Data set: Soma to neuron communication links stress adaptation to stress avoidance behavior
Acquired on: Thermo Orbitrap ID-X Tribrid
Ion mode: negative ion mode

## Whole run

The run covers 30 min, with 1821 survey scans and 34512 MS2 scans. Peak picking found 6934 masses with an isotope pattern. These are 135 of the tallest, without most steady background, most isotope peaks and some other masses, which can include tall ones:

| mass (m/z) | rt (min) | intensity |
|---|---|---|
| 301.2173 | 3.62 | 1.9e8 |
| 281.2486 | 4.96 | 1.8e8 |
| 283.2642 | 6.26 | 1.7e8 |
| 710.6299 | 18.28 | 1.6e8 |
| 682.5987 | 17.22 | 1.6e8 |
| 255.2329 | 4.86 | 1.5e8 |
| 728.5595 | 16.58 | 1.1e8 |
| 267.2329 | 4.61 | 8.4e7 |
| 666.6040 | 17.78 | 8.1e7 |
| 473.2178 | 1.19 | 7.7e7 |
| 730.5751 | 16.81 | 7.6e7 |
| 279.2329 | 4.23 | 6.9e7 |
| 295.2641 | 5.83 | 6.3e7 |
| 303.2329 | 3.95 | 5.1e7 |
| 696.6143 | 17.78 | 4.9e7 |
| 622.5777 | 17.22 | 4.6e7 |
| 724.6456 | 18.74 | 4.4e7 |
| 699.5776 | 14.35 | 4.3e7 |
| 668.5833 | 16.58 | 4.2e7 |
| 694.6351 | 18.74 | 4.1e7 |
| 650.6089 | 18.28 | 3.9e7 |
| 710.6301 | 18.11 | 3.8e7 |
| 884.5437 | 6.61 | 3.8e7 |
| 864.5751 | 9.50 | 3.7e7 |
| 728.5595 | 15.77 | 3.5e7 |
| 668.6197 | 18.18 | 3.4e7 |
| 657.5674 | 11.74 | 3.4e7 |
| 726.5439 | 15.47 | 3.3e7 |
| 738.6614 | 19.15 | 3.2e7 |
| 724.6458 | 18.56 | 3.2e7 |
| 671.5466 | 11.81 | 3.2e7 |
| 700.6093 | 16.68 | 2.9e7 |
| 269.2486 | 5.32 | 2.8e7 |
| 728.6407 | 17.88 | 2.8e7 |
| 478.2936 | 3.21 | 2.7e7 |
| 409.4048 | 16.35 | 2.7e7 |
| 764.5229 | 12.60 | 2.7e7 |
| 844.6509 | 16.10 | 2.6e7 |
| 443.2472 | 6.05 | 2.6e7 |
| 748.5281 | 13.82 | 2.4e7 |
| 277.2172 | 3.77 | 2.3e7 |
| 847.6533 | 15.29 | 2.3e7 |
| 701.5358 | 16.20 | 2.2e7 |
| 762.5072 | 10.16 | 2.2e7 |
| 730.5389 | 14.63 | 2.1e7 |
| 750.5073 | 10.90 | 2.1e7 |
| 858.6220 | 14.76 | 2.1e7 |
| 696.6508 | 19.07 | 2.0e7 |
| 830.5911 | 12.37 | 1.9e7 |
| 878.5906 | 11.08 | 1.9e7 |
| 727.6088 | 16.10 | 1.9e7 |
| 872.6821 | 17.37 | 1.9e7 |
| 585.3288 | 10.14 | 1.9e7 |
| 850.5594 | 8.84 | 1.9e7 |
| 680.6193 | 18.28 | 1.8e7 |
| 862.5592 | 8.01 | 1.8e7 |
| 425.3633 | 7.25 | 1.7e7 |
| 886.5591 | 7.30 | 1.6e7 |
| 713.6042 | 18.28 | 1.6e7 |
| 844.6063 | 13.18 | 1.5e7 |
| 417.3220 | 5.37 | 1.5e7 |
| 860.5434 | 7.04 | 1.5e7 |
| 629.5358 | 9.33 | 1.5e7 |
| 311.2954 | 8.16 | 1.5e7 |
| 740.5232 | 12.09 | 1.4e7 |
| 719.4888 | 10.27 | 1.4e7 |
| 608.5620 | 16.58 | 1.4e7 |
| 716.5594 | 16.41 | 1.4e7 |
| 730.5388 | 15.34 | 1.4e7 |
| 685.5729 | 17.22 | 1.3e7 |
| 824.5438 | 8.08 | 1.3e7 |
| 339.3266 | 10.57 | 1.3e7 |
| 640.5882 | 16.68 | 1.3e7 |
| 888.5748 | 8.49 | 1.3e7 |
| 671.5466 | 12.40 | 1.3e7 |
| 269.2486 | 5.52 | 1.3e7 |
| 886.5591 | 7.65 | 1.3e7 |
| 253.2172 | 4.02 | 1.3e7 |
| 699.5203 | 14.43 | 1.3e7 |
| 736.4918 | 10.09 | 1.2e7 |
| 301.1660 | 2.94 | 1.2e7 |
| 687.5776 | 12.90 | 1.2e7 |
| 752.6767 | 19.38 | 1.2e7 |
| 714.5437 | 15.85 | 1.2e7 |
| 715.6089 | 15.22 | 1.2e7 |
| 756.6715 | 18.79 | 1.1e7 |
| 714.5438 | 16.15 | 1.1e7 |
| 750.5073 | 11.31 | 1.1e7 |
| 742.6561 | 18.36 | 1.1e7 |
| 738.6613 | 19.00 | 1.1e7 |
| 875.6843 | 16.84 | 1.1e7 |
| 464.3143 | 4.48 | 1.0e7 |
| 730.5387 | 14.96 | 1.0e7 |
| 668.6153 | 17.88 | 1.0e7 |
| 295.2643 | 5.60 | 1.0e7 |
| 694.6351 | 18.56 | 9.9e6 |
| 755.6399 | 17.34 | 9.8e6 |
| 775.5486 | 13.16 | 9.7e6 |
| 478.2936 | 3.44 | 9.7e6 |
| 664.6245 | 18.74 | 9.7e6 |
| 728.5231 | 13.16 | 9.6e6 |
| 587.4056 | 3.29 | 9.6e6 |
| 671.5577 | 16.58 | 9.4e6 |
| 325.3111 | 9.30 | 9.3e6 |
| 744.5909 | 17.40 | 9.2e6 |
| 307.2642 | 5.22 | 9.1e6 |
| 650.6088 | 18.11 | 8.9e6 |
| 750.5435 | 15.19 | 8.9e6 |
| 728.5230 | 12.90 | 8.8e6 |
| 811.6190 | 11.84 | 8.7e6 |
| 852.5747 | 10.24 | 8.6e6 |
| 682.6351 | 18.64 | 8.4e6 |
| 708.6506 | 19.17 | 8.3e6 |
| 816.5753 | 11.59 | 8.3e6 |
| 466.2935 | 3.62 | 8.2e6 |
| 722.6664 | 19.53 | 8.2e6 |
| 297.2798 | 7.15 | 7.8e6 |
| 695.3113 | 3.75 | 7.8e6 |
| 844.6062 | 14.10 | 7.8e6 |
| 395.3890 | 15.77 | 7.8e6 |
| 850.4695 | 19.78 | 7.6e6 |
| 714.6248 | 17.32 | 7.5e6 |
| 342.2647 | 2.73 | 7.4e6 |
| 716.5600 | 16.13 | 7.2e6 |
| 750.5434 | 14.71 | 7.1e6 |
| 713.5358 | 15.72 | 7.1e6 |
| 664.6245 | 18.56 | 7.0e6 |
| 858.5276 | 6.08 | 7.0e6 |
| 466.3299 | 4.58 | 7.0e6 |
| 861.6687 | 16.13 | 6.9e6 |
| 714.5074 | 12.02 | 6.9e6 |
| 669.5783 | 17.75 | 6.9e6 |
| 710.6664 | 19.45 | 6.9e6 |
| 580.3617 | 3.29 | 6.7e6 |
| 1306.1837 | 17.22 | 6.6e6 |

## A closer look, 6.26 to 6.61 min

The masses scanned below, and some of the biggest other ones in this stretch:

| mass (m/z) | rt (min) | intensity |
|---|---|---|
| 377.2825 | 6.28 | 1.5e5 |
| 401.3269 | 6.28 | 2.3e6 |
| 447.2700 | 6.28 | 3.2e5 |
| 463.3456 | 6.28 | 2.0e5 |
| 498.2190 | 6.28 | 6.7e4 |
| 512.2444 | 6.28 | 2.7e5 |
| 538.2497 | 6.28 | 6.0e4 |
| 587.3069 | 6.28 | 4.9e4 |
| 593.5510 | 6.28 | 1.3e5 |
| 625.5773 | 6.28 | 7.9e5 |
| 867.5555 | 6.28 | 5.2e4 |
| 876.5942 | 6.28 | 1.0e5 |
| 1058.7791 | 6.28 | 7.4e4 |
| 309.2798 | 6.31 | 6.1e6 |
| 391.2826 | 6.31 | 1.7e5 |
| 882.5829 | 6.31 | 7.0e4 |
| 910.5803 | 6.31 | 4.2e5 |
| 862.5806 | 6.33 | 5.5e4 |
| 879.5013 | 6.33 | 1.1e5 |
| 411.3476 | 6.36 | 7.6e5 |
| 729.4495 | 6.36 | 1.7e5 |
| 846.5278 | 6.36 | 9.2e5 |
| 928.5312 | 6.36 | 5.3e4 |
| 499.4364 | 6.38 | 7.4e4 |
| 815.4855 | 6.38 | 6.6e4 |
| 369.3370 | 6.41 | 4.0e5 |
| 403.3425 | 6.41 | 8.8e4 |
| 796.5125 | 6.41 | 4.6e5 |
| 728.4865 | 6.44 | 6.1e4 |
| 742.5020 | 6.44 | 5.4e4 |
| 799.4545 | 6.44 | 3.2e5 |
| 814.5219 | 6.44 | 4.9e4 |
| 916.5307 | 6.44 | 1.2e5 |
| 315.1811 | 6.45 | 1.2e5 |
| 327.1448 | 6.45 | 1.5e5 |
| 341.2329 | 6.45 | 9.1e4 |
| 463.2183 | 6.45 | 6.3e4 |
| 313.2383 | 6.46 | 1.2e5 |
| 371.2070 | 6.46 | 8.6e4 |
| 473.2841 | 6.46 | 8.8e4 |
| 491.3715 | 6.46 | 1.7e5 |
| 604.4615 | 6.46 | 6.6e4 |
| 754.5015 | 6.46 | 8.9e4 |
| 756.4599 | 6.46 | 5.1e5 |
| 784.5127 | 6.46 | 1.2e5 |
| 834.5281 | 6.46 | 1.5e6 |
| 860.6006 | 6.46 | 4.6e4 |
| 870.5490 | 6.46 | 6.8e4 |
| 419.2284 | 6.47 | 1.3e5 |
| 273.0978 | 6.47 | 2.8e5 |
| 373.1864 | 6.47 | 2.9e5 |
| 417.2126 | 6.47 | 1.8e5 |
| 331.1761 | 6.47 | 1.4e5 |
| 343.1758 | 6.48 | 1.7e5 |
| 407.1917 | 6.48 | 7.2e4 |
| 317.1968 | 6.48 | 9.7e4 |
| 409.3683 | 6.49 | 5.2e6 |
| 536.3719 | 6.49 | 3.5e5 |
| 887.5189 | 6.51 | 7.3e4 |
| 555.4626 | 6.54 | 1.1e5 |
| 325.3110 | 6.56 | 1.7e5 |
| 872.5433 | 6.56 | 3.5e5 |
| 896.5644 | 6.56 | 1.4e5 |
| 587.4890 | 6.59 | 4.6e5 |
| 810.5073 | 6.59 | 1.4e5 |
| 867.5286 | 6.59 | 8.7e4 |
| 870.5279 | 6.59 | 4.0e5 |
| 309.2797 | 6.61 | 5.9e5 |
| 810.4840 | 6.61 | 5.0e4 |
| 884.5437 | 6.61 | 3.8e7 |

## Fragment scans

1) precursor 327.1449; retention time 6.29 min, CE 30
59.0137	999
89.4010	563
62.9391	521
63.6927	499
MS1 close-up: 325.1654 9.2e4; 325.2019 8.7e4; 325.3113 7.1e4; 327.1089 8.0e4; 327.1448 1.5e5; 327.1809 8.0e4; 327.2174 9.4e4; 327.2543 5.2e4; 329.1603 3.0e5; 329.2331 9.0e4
Best ion formula, uncertain: C16H23O7-. A better scan would help confirm this. The spectrum may be mixed.

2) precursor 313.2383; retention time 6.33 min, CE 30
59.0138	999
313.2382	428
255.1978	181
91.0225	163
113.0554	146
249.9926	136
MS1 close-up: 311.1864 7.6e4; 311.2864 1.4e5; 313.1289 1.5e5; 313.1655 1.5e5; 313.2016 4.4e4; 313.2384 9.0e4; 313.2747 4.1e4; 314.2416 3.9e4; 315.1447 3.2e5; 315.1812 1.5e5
Ion formula C18H33O4-; adduct and structure open. Estimated probability 0.96.
Fragment ions:
313.2382 precursor
59.0138 C2H3O2-

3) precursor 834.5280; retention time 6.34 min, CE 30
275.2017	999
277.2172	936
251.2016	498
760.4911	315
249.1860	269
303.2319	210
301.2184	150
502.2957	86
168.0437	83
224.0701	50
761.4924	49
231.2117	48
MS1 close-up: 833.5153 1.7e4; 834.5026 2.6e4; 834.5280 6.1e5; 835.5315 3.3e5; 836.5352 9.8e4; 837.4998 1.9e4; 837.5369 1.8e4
The fragments point to phosphatidylcholine: PC 18:3_18:4, C44H74NO8P, [M+CH3COO]-.
Fragment ions:
760.4911 C43H71NO8P- (C3H6O2 lost)
277.2172 C18H29O2-
275.2017 C18H27O2-
251.2016 C16H27O2-
249.1860 C16H25O2-
231.2117 C17H27-
224.0701 C7H15NO5P-
168.0437 C4H11NO4P-

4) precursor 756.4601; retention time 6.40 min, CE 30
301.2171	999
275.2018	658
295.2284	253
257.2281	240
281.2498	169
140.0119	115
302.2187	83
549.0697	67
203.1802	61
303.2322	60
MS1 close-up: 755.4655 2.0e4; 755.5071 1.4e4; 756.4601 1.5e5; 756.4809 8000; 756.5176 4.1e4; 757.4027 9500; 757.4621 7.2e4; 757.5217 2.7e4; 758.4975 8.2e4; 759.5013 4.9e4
The fragments point to phosphatidylethanolamine: PE 18:4_20:5, C43H68NO8P, [M-H]-.
Fragment ions:
303.2322 C20H31O2-
301.2171 C20H29O2-
295.2284 C18H31O3-
275.2018 C18H27O2-
257.2281 C19H29-
203.1802 C15H23-
140.0119 C2H7NO4P-

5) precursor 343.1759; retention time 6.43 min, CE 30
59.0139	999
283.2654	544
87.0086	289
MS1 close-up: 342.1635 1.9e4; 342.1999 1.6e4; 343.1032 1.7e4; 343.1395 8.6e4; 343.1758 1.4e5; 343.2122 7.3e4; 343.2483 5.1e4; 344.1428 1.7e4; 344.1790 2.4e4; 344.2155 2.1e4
Ion formula C17H27O7-; adduct and structure open. A better scan would help confirm this. Estimated probability 0.92. The spectrum may be mixed.
Fragment ions:
87.0086 C3H3O3-
59.0139 C2H3O2-

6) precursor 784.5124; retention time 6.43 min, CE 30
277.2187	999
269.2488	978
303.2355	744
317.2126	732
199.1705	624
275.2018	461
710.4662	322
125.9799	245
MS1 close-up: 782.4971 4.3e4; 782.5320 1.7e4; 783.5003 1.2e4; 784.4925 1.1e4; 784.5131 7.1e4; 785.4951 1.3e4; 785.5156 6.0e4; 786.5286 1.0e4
Best ion formula, uncertain: C42H75NO10P-. A better scan would help confirm this. Estimated probability 0.70.
Fragment ions:
317.2126 C20H29O3-
275.2018 C18H27O2-
269.2488 C17H33O2-
199.1705 C12H23O2-

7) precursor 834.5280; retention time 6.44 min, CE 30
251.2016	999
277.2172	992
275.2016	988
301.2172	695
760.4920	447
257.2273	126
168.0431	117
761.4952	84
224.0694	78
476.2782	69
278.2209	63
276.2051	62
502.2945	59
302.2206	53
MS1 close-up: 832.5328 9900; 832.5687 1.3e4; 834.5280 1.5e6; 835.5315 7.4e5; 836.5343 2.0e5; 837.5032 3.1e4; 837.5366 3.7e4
Level 3: PC 36:7 | C44H74NO8P | [M+CH3COO]-.
Fragment ions:
760.4920 C43H71NO8P- (C3H6O2 lost)
502.2945 C25H45NO7P-
476.2782 C23H43NO7P-
301.2172 C20H29O2-
277.2172 C18H29O2-
275.2016 C18H27O2-
257.2273 C19H29-
251.2016 C16H27O2-
224.0694 C7H15NO5P-
168.0431 C4H11NO4P-

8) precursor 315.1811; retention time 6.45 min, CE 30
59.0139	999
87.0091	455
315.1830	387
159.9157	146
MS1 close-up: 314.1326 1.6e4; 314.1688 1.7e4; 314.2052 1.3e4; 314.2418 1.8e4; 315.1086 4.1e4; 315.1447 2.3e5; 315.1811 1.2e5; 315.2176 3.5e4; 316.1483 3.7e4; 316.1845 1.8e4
Ion formula C16H27O6-; adduct and structure open. Estimated probability 0.97.
Fragment ions:
315.1830 precursor
87.0091 C3H3O3-
59.0139 C2H3O2-

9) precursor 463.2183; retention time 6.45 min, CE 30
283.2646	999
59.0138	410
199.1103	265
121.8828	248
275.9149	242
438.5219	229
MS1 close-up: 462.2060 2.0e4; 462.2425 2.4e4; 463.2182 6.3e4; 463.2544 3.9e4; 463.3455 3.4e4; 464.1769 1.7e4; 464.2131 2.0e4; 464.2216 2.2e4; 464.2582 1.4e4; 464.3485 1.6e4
Ion formula C21H35O11-; adduct and structure open. This ion alone may not settle the call. Estimated probability 0.94.
Fragment ions:
59.0138 C2H3O2-

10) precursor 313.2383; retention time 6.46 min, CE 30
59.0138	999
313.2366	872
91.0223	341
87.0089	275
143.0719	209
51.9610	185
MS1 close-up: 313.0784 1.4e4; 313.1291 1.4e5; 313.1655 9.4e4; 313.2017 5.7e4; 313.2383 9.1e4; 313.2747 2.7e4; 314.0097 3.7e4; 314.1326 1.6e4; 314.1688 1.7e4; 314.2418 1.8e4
Ion formula C18H33O4-; adduct and structure open. Estimated probability 0.97.
Fragment ions:
313.2366 precursor
143.0719 C7H11O3-
87.0089 C3H3O3-
59.0138 C2H3O2-

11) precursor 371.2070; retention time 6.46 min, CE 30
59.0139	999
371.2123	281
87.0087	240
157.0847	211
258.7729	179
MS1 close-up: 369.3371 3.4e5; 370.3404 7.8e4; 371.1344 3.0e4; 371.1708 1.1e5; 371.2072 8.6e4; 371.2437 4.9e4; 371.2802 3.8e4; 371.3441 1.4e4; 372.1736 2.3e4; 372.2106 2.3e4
Ion formula C19H31O7-; adduct and structure open. Estimated probability 0.91.
Fragment ions:
87.0087 C3H3O3-
59.0139 C2H3O2-

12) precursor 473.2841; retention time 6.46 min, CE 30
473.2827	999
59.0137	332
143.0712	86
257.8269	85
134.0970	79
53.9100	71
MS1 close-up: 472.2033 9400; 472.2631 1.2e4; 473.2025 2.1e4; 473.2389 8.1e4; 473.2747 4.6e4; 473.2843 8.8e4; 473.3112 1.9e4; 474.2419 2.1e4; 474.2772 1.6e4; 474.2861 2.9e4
No annotation. The spectrum may be mixed.

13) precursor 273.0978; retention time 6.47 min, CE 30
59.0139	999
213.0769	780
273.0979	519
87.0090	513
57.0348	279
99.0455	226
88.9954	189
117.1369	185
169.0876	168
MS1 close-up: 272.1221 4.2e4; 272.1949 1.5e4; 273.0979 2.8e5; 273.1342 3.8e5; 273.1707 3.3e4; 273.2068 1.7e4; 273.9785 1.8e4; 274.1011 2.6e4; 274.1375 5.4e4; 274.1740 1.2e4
Ion formula C12H17O7-; adduct and structure open. Estimated probability 0.99.
Fragment ions:
273.0979 precursor
213.0769 C10H13O5- (C2H4O2 lost)
169.0876 C9H13O3-
99.0455 C5H7O2-
87.0090 C3H3O3-
59.0139 C2H3O2-
57.0348 C3H5O-

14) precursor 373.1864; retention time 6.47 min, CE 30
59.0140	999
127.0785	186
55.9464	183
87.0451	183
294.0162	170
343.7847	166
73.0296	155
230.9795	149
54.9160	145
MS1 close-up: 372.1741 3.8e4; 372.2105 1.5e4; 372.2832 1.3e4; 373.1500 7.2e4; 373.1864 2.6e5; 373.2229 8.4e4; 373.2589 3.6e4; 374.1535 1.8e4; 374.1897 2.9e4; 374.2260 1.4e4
Best ion formula, uncertain: C18H29O8-. Estimated probability 0.65.
Fragment ions:
87.0451 C4H7O2-
73.0296 C3H5O2-
59.0140 C2H3O2-

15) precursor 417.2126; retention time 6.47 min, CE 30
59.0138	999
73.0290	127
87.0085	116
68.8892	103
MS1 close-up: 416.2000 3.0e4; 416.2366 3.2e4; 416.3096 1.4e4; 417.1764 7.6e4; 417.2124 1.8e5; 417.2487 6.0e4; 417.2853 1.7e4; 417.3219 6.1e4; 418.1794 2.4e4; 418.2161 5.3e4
Ion formula C20H33O9-; adduct and structure open. Estimated probability 0.96.
Fragment ions:
87.0085 C3H3O3-
73.0290 C3H5O2-
59.0138 C2H3O2-

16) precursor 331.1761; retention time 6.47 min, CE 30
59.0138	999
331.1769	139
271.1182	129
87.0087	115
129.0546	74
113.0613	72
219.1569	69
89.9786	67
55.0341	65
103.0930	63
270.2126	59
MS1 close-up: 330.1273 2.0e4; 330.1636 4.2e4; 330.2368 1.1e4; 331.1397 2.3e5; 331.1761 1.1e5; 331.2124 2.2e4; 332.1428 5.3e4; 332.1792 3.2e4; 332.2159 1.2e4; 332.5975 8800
Ion formula C16H27O7-; adduct and structure open. Estimated probability 0.98.
Fragment ions:
331.1769 precursor
271.1182 C13H19O6- (C3H8O lost)
113.0613 C6H9O2-
87.0087 C3H3O3-
59.0138 C2H3O2-

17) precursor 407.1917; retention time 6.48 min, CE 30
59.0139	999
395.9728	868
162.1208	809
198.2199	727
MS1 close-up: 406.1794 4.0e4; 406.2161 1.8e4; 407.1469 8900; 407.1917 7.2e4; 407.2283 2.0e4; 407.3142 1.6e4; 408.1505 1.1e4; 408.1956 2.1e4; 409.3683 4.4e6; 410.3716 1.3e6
Best ion formula, uncertain: C18H31O10-. Much of the strong signal is not assigned to this ion.

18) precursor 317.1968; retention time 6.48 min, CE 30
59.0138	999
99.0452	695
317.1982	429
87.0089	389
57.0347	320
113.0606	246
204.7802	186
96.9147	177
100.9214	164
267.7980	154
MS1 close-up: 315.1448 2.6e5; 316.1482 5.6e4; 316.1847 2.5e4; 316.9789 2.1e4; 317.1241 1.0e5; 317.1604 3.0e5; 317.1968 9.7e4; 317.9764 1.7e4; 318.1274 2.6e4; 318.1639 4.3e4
Ion formula C16H29O6-; adduct and structure open. Estimated probability 0.98.
Fragment ions:
317.1982 precursor
113.0606 C6H9O2-
99.0452 C5H7O2-
87.0089 C3H3O3-
59.0138 C2H3O2-
57.0347 C3H5O-

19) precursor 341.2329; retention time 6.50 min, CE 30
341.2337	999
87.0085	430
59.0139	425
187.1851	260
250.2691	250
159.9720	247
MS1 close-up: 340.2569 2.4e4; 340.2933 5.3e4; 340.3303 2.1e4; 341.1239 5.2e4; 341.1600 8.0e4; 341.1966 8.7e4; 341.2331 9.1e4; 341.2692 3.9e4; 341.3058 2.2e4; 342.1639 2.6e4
Ion formula C19H33O5-; adduct and structure open. Estimated probability 0.91.
Fragment ions:
341.2337 precursor
87.0085 C3H3O3-
59.0139 C2H3O2-

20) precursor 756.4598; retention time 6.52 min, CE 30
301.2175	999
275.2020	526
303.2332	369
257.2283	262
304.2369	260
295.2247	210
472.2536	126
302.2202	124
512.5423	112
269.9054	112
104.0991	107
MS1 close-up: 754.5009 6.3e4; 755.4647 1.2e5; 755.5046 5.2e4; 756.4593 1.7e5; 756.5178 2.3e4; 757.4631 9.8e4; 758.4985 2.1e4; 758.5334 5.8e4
C43H67NO8P-; most likely C43H68NO8P as [M-H]-. No structure assigned. Estimated probability 0.97.
Fragment ions:
303.2332 C20H31O2-
301.2175 C20H29O2-
275.2020 C18H27O2-
257.2283 C19H29-

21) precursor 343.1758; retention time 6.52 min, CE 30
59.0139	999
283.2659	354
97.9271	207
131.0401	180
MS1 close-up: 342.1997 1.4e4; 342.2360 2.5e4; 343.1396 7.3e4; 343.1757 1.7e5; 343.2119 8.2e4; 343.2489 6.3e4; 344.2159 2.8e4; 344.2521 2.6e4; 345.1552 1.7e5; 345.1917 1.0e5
Ion formula C17H27O7-; adduct and structure open. Estimated probability 0.93.
Fragment ions:
59.0139 C2H3O2-

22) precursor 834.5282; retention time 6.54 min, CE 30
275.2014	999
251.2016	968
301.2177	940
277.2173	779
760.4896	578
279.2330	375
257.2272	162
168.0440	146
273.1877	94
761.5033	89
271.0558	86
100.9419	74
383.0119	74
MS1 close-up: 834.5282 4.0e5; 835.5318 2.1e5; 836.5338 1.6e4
PC 36:7, C44H74NO8P, [M+CH3COO]-; phosphatidylcholine by its class-specific fragments. Sum composition; the individual chains are not resolved.
Fragment ions:
301.2177 C20H29O2-
279.2330 C18H31O2-
277.2173 C18H29O2-
275.2014 C18H27O2-
257.2272 C19H29-
251.2016 C16H27O2-
168.0440 C4H11NO4P-

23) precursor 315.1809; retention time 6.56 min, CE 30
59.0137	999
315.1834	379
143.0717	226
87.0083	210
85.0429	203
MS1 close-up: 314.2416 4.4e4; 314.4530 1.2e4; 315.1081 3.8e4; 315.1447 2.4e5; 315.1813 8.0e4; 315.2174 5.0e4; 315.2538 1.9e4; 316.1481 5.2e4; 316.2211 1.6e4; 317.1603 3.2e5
Ion formula C16H27O6-; adduct and structure open. Estimated probability 0.99.
Fragment ions:
315.1834 precursor
143.0717 C7H11O3-
87.0083 C3H3O3-
59.0137 C2H3O2-

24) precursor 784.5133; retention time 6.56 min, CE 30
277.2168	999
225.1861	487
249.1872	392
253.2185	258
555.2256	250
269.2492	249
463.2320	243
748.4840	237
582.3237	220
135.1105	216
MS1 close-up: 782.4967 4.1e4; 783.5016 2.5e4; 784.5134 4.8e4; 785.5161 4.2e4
Best ion formula, uncertain: C42H75NO10P-. Estimated probability 0.87.
Fragment ions:
277.2168 C18H29O2-
269.2492 C17H33O2-
225.1861 C14H25O2-

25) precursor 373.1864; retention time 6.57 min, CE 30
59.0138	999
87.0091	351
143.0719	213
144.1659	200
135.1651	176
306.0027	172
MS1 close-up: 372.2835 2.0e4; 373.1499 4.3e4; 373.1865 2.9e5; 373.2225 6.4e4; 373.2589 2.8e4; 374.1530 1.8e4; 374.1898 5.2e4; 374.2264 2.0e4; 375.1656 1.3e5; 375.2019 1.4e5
Ion formula C18H29O8-; adduct and structure open. Estimated probability 0.98.
Fragment ions:
143.0719 C7H11O3-
87.0091 C3H3O3-
59.0138 C2H3O2-

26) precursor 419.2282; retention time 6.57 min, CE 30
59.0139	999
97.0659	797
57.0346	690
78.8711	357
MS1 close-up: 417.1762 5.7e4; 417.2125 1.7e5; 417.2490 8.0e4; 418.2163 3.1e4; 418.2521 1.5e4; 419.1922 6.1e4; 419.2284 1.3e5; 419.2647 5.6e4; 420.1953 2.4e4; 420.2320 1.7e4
Best ion formula, uncertain: C20H35O9-. Estimated probability 0.87.
Fragment ions:
97.0659 C6H9O-
59.0139 C2H3O2-
57.0346 C3H5O-

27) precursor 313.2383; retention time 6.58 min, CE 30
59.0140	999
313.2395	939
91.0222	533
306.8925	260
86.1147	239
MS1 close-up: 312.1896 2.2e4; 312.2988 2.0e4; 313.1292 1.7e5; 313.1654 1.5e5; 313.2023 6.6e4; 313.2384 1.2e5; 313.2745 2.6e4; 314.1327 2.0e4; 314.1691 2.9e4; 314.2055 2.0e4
Ion formula C18H33O4-; adduct and structure open. The spectrum may be mixed.

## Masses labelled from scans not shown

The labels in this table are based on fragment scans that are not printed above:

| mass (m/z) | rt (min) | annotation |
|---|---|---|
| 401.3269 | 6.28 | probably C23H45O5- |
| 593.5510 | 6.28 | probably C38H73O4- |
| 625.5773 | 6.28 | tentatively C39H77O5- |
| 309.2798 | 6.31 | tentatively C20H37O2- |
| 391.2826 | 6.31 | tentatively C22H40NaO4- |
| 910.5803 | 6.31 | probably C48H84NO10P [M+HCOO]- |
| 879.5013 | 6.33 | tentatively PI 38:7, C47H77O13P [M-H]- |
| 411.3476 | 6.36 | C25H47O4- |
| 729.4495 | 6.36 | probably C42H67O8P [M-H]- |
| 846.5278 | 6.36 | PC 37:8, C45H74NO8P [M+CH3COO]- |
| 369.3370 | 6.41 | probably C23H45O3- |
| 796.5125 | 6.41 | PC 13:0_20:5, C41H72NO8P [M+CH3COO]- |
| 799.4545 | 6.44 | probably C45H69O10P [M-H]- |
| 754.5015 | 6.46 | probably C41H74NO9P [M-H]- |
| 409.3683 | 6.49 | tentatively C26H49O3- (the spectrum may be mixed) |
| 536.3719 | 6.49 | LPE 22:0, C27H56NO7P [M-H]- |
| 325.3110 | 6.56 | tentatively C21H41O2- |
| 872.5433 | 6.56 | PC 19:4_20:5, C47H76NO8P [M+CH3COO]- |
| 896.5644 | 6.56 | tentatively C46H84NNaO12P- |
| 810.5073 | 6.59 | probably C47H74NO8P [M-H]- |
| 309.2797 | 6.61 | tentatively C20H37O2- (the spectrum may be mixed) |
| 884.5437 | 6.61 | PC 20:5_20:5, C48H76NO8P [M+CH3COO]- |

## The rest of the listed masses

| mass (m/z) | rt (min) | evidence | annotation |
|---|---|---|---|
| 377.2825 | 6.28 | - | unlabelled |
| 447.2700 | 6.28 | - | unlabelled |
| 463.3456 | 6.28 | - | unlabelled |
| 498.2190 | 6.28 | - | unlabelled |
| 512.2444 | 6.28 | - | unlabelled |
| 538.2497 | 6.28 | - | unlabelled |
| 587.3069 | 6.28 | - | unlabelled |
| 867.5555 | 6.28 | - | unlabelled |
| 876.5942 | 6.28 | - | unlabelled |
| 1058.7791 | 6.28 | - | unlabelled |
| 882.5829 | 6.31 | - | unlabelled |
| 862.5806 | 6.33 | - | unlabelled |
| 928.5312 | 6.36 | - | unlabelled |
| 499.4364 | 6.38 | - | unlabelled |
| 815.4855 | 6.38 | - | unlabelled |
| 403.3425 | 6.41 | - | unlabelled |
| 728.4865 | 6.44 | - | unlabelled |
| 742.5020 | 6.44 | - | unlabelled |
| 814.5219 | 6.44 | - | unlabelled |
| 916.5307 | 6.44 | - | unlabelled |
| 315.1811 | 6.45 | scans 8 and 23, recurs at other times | C16H27O6- (perhaps background, or a peak's tail) |
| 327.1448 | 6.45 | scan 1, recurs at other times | tentatively C16H23O7- (the spectrum may be mixed) (perhaps background, or a peak's tail) |
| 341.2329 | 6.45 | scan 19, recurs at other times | C19H33O5- (perhaps background, or a peak's tail) |
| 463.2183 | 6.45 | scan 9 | probably C21H35O11- |
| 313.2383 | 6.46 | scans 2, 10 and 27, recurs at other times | C18H33O4- (perhaps background, or a peak's tail) |
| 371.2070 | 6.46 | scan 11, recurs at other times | C19H31O7- (perhaps background, or a peak's tail) |
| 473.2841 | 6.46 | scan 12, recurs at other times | unlabelled (perhaps background, or a peak's tail) |
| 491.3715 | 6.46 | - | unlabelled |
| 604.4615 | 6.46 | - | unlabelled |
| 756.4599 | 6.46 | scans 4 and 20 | PE 18:4_20:5, C43H68NO8P [M-H]- |
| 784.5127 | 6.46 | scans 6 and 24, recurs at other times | tentatively C42H75NO10P- (perhaps background, or a peak's tail) |
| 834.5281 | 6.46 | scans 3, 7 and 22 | PC 18:3_18:4, C44H74NO8P [M+CH3COO]- |
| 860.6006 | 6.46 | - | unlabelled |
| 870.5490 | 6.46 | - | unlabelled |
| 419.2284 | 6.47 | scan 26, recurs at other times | tentatively C20H35O9- (perhaps background, or a peak's tail) |
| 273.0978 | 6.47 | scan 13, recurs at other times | C12H17O7- (perhaps background, or a peak's tail) |
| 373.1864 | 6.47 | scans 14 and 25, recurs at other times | tentatively C18H29O8- (perhaps background, or a peak's tail) |
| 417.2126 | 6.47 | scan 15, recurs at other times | C20H33O9- (perhaps background, or a peak's tail) |
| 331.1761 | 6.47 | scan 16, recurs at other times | C16H27O7- (perhaps background, or a peak's tail) |
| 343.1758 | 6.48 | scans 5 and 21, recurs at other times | probably C17H27O7- (the spectrum may be mixed) (perhaps background, or a peak's tail) |
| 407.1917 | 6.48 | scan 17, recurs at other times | tentatively C18H31O10- (the spectrum may be mixed) (perhaps background, or a peak's tail) |
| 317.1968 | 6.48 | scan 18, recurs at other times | C16H29O6- (perhaps background, or a peak's tail) |
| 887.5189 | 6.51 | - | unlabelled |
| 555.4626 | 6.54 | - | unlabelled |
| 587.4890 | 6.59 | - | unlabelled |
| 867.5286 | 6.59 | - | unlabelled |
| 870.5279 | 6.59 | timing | probably [M+HCOO]- of the molecule that gives 884.5437 (PC 20:5_20:5) |
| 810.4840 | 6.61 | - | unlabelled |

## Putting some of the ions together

- At 6.61 min, 2 masses probably come from one molecule, PC 20:5_20:5 (C48H76NO8P): 884.5437 [M+CH3COO]- and 870.5279 [M+HCOO]-.